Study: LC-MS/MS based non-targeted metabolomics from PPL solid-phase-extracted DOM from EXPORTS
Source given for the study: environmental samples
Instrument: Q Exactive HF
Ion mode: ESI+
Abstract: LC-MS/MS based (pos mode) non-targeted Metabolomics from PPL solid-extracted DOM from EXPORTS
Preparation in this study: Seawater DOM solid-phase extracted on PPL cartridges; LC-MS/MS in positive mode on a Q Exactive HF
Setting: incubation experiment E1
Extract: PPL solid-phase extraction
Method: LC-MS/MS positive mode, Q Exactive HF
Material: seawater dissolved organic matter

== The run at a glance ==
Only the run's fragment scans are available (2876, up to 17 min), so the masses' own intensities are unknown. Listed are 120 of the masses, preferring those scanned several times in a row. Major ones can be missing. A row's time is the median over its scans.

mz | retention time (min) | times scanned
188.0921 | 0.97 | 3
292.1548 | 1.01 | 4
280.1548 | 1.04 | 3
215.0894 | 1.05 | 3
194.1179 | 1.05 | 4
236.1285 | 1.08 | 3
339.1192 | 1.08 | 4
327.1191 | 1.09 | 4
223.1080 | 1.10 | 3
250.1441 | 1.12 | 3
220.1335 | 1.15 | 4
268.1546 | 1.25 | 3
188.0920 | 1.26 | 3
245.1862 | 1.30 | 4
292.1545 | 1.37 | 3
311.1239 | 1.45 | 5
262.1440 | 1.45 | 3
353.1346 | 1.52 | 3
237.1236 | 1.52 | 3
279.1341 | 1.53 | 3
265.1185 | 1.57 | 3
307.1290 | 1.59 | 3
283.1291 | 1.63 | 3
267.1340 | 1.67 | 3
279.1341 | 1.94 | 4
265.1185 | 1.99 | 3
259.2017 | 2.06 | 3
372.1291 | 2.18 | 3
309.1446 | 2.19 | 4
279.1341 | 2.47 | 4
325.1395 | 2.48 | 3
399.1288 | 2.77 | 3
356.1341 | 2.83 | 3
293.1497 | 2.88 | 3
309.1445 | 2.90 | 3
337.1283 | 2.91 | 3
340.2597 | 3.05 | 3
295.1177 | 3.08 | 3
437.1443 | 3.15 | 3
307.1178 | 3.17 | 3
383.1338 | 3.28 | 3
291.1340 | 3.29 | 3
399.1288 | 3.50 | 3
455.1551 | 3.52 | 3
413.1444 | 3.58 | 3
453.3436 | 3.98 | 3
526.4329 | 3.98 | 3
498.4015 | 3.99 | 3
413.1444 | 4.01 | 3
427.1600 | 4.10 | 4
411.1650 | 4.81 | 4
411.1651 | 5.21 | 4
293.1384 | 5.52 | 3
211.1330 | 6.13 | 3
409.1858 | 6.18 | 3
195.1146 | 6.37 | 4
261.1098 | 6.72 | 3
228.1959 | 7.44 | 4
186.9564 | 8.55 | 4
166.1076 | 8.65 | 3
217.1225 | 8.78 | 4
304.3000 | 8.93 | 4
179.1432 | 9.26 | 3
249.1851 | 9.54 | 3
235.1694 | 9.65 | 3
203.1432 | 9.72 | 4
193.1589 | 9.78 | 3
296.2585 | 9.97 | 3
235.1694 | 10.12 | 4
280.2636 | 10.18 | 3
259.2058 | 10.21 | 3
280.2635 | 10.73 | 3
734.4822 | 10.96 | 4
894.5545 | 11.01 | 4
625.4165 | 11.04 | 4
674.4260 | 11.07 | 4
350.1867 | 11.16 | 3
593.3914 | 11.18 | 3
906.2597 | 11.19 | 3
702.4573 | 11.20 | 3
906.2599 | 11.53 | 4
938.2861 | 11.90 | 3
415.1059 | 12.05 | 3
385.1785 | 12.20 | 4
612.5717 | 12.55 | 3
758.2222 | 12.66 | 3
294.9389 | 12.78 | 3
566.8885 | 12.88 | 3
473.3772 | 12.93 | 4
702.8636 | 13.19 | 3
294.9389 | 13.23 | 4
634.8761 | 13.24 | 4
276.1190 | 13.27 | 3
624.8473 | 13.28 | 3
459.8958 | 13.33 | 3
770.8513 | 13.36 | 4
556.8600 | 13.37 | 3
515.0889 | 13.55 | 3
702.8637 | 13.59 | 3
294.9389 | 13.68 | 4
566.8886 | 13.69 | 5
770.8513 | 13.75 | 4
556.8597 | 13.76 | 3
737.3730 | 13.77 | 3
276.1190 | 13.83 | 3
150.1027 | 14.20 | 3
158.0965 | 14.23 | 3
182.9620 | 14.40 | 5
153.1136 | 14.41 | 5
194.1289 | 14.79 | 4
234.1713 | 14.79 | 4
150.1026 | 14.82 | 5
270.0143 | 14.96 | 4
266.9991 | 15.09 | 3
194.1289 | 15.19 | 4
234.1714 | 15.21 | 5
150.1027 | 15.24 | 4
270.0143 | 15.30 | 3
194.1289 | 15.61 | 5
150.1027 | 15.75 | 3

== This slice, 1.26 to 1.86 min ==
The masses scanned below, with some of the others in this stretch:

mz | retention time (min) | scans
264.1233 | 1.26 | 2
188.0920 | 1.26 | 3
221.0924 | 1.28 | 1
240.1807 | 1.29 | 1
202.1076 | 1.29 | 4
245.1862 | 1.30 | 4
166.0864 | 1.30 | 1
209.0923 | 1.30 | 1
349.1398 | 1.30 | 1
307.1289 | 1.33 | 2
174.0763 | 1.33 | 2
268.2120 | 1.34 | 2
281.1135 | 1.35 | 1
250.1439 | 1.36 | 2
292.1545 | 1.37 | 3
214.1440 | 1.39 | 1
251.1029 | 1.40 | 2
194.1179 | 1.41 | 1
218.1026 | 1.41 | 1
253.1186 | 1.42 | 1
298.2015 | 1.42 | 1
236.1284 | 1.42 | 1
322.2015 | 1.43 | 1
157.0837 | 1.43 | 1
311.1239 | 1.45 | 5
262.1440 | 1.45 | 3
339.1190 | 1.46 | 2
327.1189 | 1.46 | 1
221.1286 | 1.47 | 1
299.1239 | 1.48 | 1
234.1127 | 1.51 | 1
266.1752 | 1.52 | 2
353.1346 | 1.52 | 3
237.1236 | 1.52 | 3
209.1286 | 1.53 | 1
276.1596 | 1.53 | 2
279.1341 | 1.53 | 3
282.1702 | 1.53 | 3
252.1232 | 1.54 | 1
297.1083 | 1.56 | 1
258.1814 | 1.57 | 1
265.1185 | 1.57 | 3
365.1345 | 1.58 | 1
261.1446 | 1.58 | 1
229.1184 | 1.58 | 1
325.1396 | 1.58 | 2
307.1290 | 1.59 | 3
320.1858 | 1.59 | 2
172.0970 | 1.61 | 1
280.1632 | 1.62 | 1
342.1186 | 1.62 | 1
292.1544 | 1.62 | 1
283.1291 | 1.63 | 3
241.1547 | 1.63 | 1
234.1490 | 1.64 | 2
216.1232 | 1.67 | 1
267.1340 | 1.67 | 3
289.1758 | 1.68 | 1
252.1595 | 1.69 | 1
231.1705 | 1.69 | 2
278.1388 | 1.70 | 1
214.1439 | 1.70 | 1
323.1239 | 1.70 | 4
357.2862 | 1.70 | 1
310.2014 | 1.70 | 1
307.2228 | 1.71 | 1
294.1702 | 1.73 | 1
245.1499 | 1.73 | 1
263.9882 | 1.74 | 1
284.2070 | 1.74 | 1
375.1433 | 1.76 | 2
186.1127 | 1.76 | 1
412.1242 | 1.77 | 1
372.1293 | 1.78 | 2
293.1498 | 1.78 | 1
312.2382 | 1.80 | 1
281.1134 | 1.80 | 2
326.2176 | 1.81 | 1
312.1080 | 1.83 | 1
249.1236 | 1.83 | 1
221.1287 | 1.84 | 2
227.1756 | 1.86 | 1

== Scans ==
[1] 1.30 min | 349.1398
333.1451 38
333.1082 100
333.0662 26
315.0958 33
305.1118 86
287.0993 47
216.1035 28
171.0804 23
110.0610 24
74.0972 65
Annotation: Small ions: 74.0972 C4H12N+.

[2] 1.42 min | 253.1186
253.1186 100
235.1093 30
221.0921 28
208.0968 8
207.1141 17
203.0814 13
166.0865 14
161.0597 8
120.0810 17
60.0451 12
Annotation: Likely formula C12H16N2O4 ([M+H]+, ion C12H17N2O4+). Confidence 0.91.
Peaks: m/z 253.1186 C12H17N2O4+ (precursor); m/z 235.1093 C12H15N2O3+ (loss of H2O); m/z 221.0921 C11H13N2O3+ (loss of CH4O); m/z 208.0968 C11H14NO3+ (loss of CH3NO); m/z 207.1141 C11H15N2O2+ (loss of CH2O2); m/z 203.0814 C11H11N2O2+; m/z 166.0865 C9H12NO2+ (loss of C3H5NO2); m/z 161.0597 C10H9O2+ (loss of C2H8N2O2); m/z 120.0810 C8H10N+; m/z 60.0451 C2H6NO+

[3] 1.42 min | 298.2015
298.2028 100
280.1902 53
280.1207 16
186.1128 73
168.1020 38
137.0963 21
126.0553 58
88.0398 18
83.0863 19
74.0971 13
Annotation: Ion formula C16H28NO4+; adduct and structure open. Confidence 1.00.
Peaks: m/z 298.2028 C16H28NO4+ (precursor); m/z 186.1128 C9H16NO3+; m/z 168.1020 C9H14NO2+; m/z 137.0963 C9H13O+; m/z 126.0553 C6H8NO2+; m/z 88.0398 C3H6NO2+; m/z 83.0863 C6H11+; m/z 74.0971 C4H12N+

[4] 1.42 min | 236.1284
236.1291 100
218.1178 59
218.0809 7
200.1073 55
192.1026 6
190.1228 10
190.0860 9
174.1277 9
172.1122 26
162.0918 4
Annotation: Likely formula C13H17NO3 ([M+H]+, ion C13H18NO3+). Confidence 0.92.
Ranked candidates for C13H17NO3 [M+H]+: Virosine B, O=C1C=C2CC3C(O)CC2(O1)C1CCCCN31 (8%); O=C1C=C2CC(O)C3CC2(O1)C1CCCCN31 (4%); not listed (88%)
Peaks: m/z 236.1291 C13H18NO3+ (precursor); m/z 218.1178 C13H16NO2+ (loss of H2O); m/z 200.1073 C13H14NO+ (loss of 2 H2O); m/z 192.1026 C11H14NO2+ (loss of C2H4O); m/z 190.1228 C12H16NO+ (loss of CH2O2); m/z 190.0860 C11H12NO2+ (loss of C2H6O); m/z 174.1277 C12H16N+ (loss of CH2O3); m/z 172.1122 C12H14N+ (loss of CH2O2 + H2O); m/z 162.0918 C10H12NO+ (loss of C3H6O2)

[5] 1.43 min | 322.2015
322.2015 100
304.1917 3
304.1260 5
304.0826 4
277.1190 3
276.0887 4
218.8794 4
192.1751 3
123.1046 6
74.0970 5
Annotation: Ion formula C18H28NO4+; adduct and structure open.

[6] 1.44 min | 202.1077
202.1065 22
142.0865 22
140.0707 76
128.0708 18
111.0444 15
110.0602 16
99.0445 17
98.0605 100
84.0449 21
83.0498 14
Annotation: Ion formula C9H16NO4+; adduct and structure open. Confidence 1.00.
Peaks: m/z 202.1065 C9H16NO4+ (precursor); m/z 142.0865 C7H12NO2+ (loss of C2H4O2); m/z 140.0707 C7H10NO2+ (loss of C2H6O2); m/z 128.0708 C6H10NO2+ (loss of C3H6O2); m/z 111.0444 C6H7O2+ (loss of C3H9NO2); m/z 110.0602 C6H8NO+ (loss of C3H8O3); m/z 99.0445 C5H7O2+; m/z 98.0605 C5H8NO+; m/z 84.0449 C4H6NO+; m/z 83.0498 C5H7O+

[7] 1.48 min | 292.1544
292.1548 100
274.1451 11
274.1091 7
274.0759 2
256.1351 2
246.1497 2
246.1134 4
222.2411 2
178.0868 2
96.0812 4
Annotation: Ion formula C16H22NO4+; adduct and structure open. Confidence 0.98.
Peaks: m/z 292.1548 C16H22NO4+ (precursor); m/z 274.1451 C16H20NO3+ (loss of H2O); m/z 256.1351 C16H18NO2+ (loss of 2 H2O); m/z 246.1497 C15H20NO2+ (loss of CH2O2); m/z 246.1134 C14H16NO3+ (loss of C2H6O); m/z 178.0868 C10H12NO2+; m/z 96.0812 C6H10N+

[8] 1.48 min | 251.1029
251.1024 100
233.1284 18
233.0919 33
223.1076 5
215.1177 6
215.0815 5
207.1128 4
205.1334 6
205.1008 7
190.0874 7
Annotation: Ion formula C12H15N2O4+; adduct and structure open. Confidence 0.98.
Peaks: m/z 251.1024 C12H15N2O4+ (precursor); m/z 233.0919 C12H13N2O3+ (loss of H2O); m/z 223.1076 C11H15N2O3+ (loss of CO); m/z 215.0815 C12H11N2O2+ (loss of 2 H2O); m/z 207.1128 C11H15N2O2+ (loss of CO2); m/z 190.0874 C11H12NO2+ (loss of CH3NO2)

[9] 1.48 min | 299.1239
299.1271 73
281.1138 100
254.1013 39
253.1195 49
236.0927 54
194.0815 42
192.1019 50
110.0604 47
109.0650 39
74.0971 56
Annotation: Ion formula C13H19N2O6+; adduct and structure open. Confidence 0.94.
Peaks: m/z 299.1271 C13H19N2O6+ (precursor); m/z 281.1138 C13H17N2O5+ (loss of H2O); m/z 253.1195 C12H17N2O4+ (loss of CH2O2); m/z 236.0927 C12H14NO4+ (loss of CH5NO2); m/z 194.0815 C10H12NO3+; m/z 192.1019 C11H14NO2+; m/z 110.0604 C6H8NO+; m/z 109.0650 C7H9O+; m/z 74.0971 C4H12N+

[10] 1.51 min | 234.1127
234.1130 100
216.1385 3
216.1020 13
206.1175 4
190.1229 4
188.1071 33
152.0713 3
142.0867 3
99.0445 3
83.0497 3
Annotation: Ion formula C13H16NO3+; adduct and structure open. Confidence 1.00.
Peaks: m/z 234.1130 C13H16NO3+ (precursor); m/z 216.1020 C13H14NO2+ (loss of H2O); m/z 206.1175 C12H16NO2+ (loss of CO); m/z 190.1229 C12H16NO+ (loss of CO2); m/z 188.1071 C12H14NO+ (loss of CH2O2); m/z 152.0713 C8H10NO2+ (loss of C5H6O); m/z 142.0867 C7H12NO2+ (loss of C6H4O); m/z 99.0445 C5H7O2+; m/z 83.0497 C5H7O+

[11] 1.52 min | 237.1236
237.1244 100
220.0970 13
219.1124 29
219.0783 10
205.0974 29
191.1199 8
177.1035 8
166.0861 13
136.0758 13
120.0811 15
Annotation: Ion formula C12H17N2O3+; adduct and structure open. Confidence 0.96.
Peaks: m/z 237.1244 C12H17N2O3+ (precursor); m/z 220.0970 C12H14NO3+ (loss of NH3); m/z 205.0974 C11H13N2O2+ (loss of CH4O); m/z 177.1035 C10H13N2O+ (loss of C2H4O2); m/z 166.0861 C9H12NO2+ (loss of C3H5NO); m/z 136.0758 C8H10NO+; m/z 120.0811 C8H10N+

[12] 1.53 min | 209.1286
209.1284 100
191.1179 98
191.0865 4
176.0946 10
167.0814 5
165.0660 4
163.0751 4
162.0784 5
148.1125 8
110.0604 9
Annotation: Ion formula C11H17N2O2+; adduct and structure open. Confidence 0.99.
Peaks: m/z 209.1284 C11H17N2O2+ (precursor); m/z 191.1179 C11H15N2O+ (loss of H2O); m/z 167.0814 C8H11N2O2+ (loss of C3H6); m/z 165.0660 C8H9N2O2+ (loss of C3H8); m/z 163.0751 C10H11O2+ (loss of CH6N2); m/z 148.1125 C10H14N+ (loss of CH3NO2); m/z 110.0604 C6H8NO+ (loss of C5H9NO)

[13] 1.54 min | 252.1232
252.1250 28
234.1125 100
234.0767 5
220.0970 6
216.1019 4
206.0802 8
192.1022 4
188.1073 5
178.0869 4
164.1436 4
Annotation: Likely formula C13H17NO4 ([M+H]+, ion C13H18NO4+). Confidence 0.90.
Peaks: m/z 252.1250 C13H18NO4+ (precursor); m/z 234.1125 C13H16NO3+ (loss of H2O); m/z 220.0970 C12H14NO3+ (loss of CH4O); m/z 216.1019 C13H14NO2+ (loss of 2 H2O); m/z 192.1022 C11H14NO2+ (loss of C2H4O2); m/z 188.1073 C12H14NO+ (loss of CH2O2 + H2O); m/z 178.0869 C10H12NO2+ (loss of C3H6O2); m/z 164.1436 C11H18N+ (loss of C2O4)

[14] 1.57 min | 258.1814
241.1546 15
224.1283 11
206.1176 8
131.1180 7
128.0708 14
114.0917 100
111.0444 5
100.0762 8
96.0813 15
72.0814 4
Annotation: Likely formula C12H23N3O3 ([M+H]+, ion C12H24N3O3+). Confidence 0.97.
Ranked candidates for C12H23N3O3 [M+H]+: NC(=O)CCCCCNC(=O)CCCCC(N)=O (in silico) (18%); not listed (82%)
Peaks: m/z 241.1546 C12H21N2O3+ (loss of NH3); m/z 131.1180 C6H15N2O+; m/z 128.0708 C6H10NO2+; m/z 114.0917 C6H12NO+; m/z 111.0444 C6H7O2+; m/z 100.0762 C5H10NO+; m/z 96.0813 C6H10N+

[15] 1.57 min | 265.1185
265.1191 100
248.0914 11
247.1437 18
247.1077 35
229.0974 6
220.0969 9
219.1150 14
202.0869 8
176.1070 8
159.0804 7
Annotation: Ion formula C13H17N2O4+; adduct and structure open. Confidence 0.99.
Peaks: m/z 265.1191 C13H17N2O4+ (precursor); m/z 247.1077 C13H15N2O3+ (loss of H2O); m/z 229.0974 C13H13N2O2+ (loss of 2 H2O); m/z 220.0969 C12H14NO3+ (loss of CH3NO); m/z 202.0869 C12H12NO2+ (loss of CH5NO2); m/z 176.1070 C11H14NO+ (loss of C2H3NO3); m/z 159.0804 C11H11O+

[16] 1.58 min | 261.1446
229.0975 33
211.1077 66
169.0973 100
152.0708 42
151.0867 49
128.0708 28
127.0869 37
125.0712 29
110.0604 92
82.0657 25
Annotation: Likely formula C11H20N2O5 ([M+H]+, ion C11H21N2O5+). Confidence 0.97. Likely class: Organooxygen compounds.
Peaks: m/z 211.1077 C10H15N2O3+; m/z 169.0973 C8H13N2O2+ (loss of C3H8O3); m/z 152.0708 C8H10NO2+; m/z 151.0867 C8H11N2O+; m/z 128.0708 C6H10NO2+; m/z 127.0869 C6H11N2O+; m/z 125.0712 C6H9N2O+; m/z 110.0604 C6H8NO+; m/z 82.0657 C5H8N+

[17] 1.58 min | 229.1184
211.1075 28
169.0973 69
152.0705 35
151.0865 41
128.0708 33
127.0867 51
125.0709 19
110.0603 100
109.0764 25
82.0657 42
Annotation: Ion formula C10H17N2O4+; adduct and structure open. Confidence 1.00.
Ranked candidates for C10H18N2O5 [M+H-H2O]+: CC(=O)NC1C(O)OC(C)C(O)C1NC(C)=O (5%); 2,4-diacetamido-2,4,6-trideoxy-altrose, CC(=O)NC1C(C)OC(O)C(NC(C)=O)C1O (5%); not listed (90%)
Peaks: m/z 211.1075 C10H15N2O3+ (loss of H2O); m/z 169.0973 C8H13N2O2+ (loss of C2H4O2); m/z 152.0705 C8H10NO2+ (loss of C2H7NO2); m/z 151.0865 C8H11N2O+ (loss of C2H6O3); m/z 128.0708 C6H10NO2+; m/z 127.0867 C6H11N2O+; m/z 125.0709 C6H9N2O+; m/z 110.0603 C6H8NO+; m/z 109.0764 C6H9N2+; m/z 82.0657 C5H8N+

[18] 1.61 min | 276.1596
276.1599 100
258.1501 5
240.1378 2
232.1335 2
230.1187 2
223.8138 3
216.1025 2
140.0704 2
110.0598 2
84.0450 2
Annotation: Likely formula C16H21NO3 ([M+H]+, ion C16H22NO3+). Confidence 0.84.
Peaks: m/z 276.1599 C16H22NO3+ (precursor); m/z 258.1501 C16H20NO2+ (loss of H2O); m/z 232.1335 C14H18NO2+ (loss of C2H4O); m/z 230.1187 C14H16NO2+ (loss of C2H6O); m/z 216.1025 C13H14NO2+ (loss of C3H8O); m/z 140.0704 C7H10NO2+; m/z 110.0598 C6H8NO+; m/z 84.0450 C4H6NO+

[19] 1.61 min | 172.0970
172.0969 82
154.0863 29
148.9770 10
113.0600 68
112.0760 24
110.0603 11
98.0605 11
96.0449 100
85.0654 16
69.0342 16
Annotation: Ion formula C8H14NO3+; adduct and structure open. Confidence 0.99.
Peaks: m/z 172.0969 C8H14NO3+ (precursor); m/z 154.0863 C8H12NO2+ (loss of H2O); m/z 113.0600 C6H9O2+ (loss of C2H5NO); m/z 112.0760 C6H10NO+ (loss of C2H4O2); m/z 110.0603 C6H8NO+ (loss of C2H6O2); m/z 98.0605 C5H8NO+ (loss of C3H6O2); m/z 96.0449 C5H6NO+ (loss of C3H8O2); m/z 85.0654 C5H9O+ (loss of C3H5NO2); m/z 69.0342 C4H5O+

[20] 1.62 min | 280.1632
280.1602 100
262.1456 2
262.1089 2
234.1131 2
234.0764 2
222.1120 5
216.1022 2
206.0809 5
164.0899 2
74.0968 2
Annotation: Appears at about the same time as scan 14, and together they fit one molecule, C12H23N3O3, as [M+H]+ there and [M+Na]+ here. Going by this scan only: Small ions: 74.0968 C4H12N+.

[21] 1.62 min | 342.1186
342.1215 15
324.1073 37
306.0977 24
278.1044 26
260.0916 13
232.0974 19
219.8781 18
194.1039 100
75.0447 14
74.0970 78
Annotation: Likely formula C15H19NO8 ([M+H]+, ion C15H20NO8+). Confidence 0.84.
Peaks: m/z 342.1215 C15H20NO8+ (precursor); m/z 306.0977 C15H16NO6+ (loss of 2 H2O); m/z 232.0974 C13H14NO3+; m/z 194.1039 C7H16NO5+; m/z 75.0447 C3H7O2+; m/z 74.0970 C4H12N+

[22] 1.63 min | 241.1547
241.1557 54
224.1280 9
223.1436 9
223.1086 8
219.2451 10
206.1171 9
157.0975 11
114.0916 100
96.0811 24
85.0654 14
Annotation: Comes out with scan 14, and the two masses fit one molecule, C12H23N3O3, as [M+H]+ there and [M+H-NH3]+ here. The ion is then C12H21N2O3+.
Peaks: m/z 241.1557 C12H21N2O3+ (precursor); m/z 224.1280 C12H18NO3+ (loss of NH3); m/z 157.0975 C7H13N2O2+ (loss of C5H8O); m/z 114.0916 C6H12NO+; m/z 96.0811 C6H10N+; m/z 85.0654 C5H9O+

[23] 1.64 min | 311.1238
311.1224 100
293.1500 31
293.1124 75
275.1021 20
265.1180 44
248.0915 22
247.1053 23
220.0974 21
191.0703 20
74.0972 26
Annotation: Precursor loses CH2O2 to 265.1180.

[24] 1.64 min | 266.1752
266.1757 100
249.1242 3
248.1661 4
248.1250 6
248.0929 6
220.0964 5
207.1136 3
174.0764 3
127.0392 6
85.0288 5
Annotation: Ion formula C15H24NO3+; adduct and structure open. This scan alone may not settle the call.

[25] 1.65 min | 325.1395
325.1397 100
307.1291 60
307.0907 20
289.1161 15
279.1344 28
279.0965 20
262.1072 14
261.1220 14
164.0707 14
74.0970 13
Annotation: Ion formula C15H21N2O6+; adduct and structure open. Confidence 0.97.
Peaks: m/z 325.1397 C15H21N2O6+ (precursor); m/z 307.1291 C15H19N2O5+ (loss of H2O); m/z 279.1344 C14H19N2O4+ (loss of CH2O2); m/z 164.0707 C9H10NO2+; m/z 74.0970 C4H12N+

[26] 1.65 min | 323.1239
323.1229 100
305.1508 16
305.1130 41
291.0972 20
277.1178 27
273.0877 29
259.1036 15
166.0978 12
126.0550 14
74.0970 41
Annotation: Small ions: 166.0978 C8H12N3O+, 126.0550 C6H8NO2+, 74.0970 C4H12N+.

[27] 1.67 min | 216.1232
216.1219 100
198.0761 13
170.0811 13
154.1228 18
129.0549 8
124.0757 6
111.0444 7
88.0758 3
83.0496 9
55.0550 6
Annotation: Precursor loses C2H6O to 170.0811. Small ions: 154.1228 C9H16NO+, 129.0549 C6H9O3+, 124.0757 C7H10NO+, 111.0444 C6H7O2+, 88.0758 C4H10NO+, 83.0496 C5H7O+.

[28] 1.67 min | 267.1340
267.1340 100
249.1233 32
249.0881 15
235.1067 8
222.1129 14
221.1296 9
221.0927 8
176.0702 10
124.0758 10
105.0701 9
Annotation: Ion formula C13H19N2O4+; adduct and structure open. Confidence 0.94.
Peaks: m/z 267.1340 C13H19N2O4+ (precursor); m/z 222.1129 C12H16NO3+ (loss of CH3NO); m/z 221.1296 C12H17N2O2+ (loss of CH2O2); m/z 221.0927 C11H13N2O3+ (loss of C2H6O); m/z 124.0758 C7H10NO+; m/z 105.0701 C8H9+

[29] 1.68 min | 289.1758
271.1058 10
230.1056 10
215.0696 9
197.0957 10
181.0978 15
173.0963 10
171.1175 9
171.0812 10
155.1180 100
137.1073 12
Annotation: Small ions: 171.1175 C13H15+.

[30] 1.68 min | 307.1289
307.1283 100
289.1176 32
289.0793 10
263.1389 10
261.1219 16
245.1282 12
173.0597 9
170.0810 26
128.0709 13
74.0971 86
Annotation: Best ion formula, uncertain: C15H19N2O5+. Confidence 0.80.
Peaks: m/z 307.1283 C15H19N2O5+ (precursor); m/z 173.0597 C11H9O2+; m/z 170.0810 C8H12NO3+; m/z 128.0709 C6H10NO2+; m/z 74.0971 C4H12N+

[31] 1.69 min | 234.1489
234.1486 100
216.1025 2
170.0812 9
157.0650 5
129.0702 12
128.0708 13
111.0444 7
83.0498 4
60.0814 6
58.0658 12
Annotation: Ion formula C14H20NO2+; adduct and structure open. Confidence 0.93.
Peaks: m/z 234.1486 C14H20NO2+ (precursor); m/z 157.0650 C11H9O+; m/z 129.0702 C10H9+; m/z 128.0708 C6H10NO2+; m/z 111.0444 C6H7O2+; m/z 83.0498 C5H7O+; m/z 60.0814 C3H10N+; m/z 58.0658 C3H8N+

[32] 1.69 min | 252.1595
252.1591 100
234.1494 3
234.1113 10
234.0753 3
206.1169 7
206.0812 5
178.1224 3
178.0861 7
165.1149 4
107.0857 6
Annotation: Best ion formula, uncertain: C14H22NO3+. This scan alone may not settle the call. Confidence 0.84.
Peaks: m/z 252.1591 C14H22NO3+ (precursor); m/z 234.1494 C14H20NO2+ (loss of H2O); m/z 178.1224 C11H16NO+ (loss of C3H6O2); m/z 178.0861 C10H12NO2+ (loss of C4H10O); m/z 165.1149 C10H15NO+•; m/z 107.0857 C8H11+

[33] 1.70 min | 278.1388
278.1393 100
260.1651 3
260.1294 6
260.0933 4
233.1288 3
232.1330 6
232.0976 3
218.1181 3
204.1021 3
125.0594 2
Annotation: Likely formula C15H19NO4 ([M+H]+, ion C15H20NO4+). Confidence 0.79.
Peaks: m/z 278.1393 C15H20NO4+ (precursor); m/z 260.1294 C15H18NO3+ (loss of H2O); m/z 232.0976 C13H14NO3+ (loss of C2H6O); m/z 218.1181 C13H16NO2+ (loss of C2H4O2); m/z 204.1021 C12H14NO2+ (loss of C3H6O2); m/z 125.0594 C7H9O2+

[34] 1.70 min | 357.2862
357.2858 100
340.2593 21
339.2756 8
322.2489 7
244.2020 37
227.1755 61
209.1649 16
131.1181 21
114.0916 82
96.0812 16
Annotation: Likely formula C18H36N4O3 ([M+H]+, ion C18H37N4O3+). Confidence 0.99.
Ranked candidates for C18H36N4O3 [M+H]+: NCCCCCC(=O)NCCCCCC(=O)NCCCCCC(N)=O (in silico) (21%); not listed (79%)
Peaks: m/z 357.2858 C18H37N4O3+ (precursor); m/z 244.2020 C12H26N3O2+; m/z 227.1755 C12H23N2O2+; m/z 209.1649 C12H21N2O+; m/z 131.1181 C6H15N2O+; m/z 114.0916 C6H12NO+; m/z 96.0812 C6H10N+

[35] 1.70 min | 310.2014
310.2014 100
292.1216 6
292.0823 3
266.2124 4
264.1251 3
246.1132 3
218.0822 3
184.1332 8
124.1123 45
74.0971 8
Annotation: Ion formula C17H28NO4+; adduct and structure open. Confidence 0.98.
Peaks: m/z 310.2014 C17H28NO4+ (precursor); m/z 266.2124 C16H28NO2+ (loss of CO2); m/z 184.1332 C10H18NO2+; m/z 124.1123 C8H14N+; m/z 74.0971 C4H12N+

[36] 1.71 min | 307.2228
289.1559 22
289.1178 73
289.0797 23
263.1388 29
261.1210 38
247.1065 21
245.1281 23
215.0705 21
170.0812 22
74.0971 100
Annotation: Small ions: 74.0971 C4H12N+.

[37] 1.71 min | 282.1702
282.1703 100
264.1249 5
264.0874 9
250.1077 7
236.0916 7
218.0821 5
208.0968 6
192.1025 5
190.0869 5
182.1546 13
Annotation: Best ion formula, uncertain: C15H24NO4+. Confidence 0.76.
Peaks: m/z 282.1703 C15H24NO4+ (precursor); m/z 208.0968 C11H14NO3+ (loss of C4H10O); m/z 192.1025 C11H14NO2+ (loss of C4H10O2); m/z 182.1546 C11H20NO+

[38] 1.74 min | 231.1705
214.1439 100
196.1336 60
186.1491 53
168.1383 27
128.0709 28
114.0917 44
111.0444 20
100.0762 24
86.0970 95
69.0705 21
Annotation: Likely formula C11H22N2O3 ([M+H]+, ion C11H23N2O3+). Confidence 0.71. Likely class: Fatty Acyls.
Ranked candidates for C11H22N2O3 [M+H]+: NC(=O)CCCCC(=O)NCCCCCO (in silico) (14%); not listed (86%)
Peaks: m/z 214.1439 C11H20NO3+ (loss of NH3); m/z 196.1336 C11H18NO2+ (loss of H2O + NH3); m/z 186.1491 C10H20NO2+ (loss of CH3NO); m/z 168.1383 C10H18NO+ (loss of CH5NO2); m/z 128.0709 C6H10NO2+; m/z 114.0917 C6H12NO+; m/z 111.0444 C6H7O2+; m/z 100.0762 C5H10NO+; m/z 86.0970 C5H12N+; m/z 69.0705 C5H9+

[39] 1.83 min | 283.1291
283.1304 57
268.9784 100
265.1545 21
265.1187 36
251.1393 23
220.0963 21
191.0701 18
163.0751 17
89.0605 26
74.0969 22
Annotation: Best ion formula, uncertain: C13H19N2O5+. Confidence 0.55.
Peaks: m/z 283.1304 C13H19N2O5+ (precursor); m/z 265.1187 C13H17N2O4+ (loss of H2O); m/z 191.0701 C11H11O3+ (loss of C2H8N2O2); m/z 163.0751 C10H11O2+; m/z 89.0605 C4H9O2+; m/z 74.0969 C4H12N+

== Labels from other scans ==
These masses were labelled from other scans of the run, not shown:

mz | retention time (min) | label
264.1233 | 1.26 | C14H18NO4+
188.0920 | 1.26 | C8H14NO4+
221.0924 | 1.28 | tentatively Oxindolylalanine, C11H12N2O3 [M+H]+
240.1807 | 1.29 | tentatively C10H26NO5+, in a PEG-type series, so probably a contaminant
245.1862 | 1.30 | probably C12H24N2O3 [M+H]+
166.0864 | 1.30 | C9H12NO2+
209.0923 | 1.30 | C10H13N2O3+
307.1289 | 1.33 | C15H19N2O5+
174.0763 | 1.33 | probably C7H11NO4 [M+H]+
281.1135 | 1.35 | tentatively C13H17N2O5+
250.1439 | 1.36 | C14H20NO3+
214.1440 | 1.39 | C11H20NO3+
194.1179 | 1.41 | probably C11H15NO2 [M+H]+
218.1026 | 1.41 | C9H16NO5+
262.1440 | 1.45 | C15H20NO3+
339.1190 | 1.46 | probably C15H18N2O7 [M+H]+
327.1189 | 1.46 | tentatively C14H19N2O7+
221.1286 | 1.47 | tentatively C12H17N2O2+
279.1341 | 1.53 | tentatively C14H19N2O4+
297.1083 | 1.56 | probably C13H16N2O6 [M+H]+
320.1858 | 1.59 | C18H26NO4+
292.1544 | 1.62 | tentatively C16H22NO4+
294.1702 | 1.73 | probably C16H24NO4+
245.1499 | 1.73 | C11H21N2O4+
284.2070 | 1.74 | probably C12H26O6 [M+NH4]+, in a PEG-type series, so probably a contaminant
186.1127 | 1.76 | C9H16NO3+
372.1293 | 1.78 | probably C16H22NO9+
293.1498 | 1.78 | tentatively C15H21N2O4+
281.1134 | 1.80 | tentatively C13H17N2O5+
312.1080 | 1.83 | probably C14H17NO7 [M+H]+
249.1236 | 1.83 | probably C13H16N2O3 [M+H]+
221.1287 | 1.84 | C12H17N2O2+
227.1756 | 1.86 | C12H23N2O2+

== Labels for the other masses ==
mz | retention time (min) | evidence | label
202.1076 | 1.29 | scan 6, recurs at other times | C9H16NO4+ (perhaps background, or a peak's tail)
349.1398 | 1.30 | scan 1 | unassigned
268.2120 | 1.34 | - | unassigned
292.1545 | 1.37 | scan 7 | C16H22NO4+
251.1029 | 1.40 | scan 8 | C12H15N2O4+
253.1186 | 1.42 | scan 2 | probably C12H16N2O4 [M+H]+
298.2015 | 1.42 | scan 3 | C16H28NO4+
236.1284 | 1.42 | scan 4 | probably C13H17NO3 [M+H]+
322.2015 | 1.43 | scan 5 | probably C18H28NO4+
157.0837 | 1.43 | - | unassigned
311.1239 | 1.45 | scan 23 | unassigned
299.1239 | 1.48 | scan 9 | C13H19N2O6+
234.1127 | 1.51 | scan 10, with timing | probably [M+H-H2O]+ of the molecule that gives 252.1232 (C13H17NO4)
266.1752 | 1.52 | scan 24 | probably C15H24NO3+
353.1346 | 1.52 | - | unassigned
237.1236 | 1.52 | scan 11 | C12H17N2O3+
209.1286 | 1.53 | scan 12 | C11H17N2O2+
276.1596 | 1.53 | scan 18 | probably C16H21NO3 [M+H]+
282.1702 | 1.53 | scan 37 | tentatively C15H24NO4+
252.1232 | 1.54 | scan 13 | probably C13H17NO4 [M+H]+
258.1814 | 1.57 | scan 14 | probably C12H23N3O3 [M+H]+
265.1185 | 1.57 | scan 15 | C13H17N2O4+
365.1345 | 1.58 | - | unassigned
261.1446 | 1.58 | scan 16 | probably C11H20N2O5 [M+H]+
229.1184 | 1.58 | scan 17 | C10H17N2O4+
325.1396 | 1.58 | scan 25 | C15H21N2O6+
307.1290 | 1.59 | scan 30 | tentatively C15H19N2O5+
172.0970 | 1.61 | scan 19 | C8H14NO3+
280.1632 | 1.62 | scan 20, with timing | probably [M+Na]+ of the molecule that gives 258.1814 (C12H23N3O3)
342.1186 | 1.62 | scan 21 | probably C15H19NO8 [M+H]+
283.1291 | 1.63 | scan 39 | tentatively C13H19N2O5+
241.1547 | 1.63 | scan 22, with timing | probably [M+H-NH3]+ of the molecule that gives 258.1814 (C12H23N3O3)
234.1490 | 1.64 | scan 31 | C14H20NO2+
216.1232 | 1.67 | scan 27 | unassigned
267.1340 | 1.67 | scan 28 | C13H19N2O4+
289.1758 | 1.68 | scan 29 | unassigned
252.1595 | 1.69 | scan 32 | tentatively C14H22NO3+
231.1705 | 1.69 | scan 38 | probably C11H22N2O3 [M+H]+
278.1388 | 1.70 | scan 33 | probably C15H19NO4 [M+H]+
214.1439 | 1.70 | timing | probably [M+H-NH3]+ of the molecule that gives 231.1705 (C11H22N2O3)
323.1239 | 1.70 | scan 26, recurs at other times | unassigned (perhaps background, or a peak's tail)
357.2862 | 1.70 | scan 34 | probably C18H36N4O3 [M+H]+
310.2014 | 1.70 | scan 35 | C17H28NO4+
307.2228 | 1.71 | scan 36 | unassigned
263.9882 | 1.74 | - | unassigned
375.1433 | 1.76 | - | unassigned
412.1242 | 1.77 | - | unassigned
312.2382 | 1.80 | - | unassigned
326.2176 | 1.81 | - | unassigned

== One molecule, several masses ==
- At 1.54 min, 2 masses probably come from one molecule, C13H17NO4: 252.1232 [M+H]+ and 234.1127 [M+H-H2O]+.
- At 1.57 min, 3 masses probably come from one molecule, C12H23N3O3: 258.1814 [M+H]+, 280.1632 [M+Na]+ and 241.1547 [M+H-NH3]+.
- At 1.69 min, 2 masses probably come from one molecule, C11H22N2O3: 231.1705 [M+H]+ and 214.1439 [M+H-NH3]+.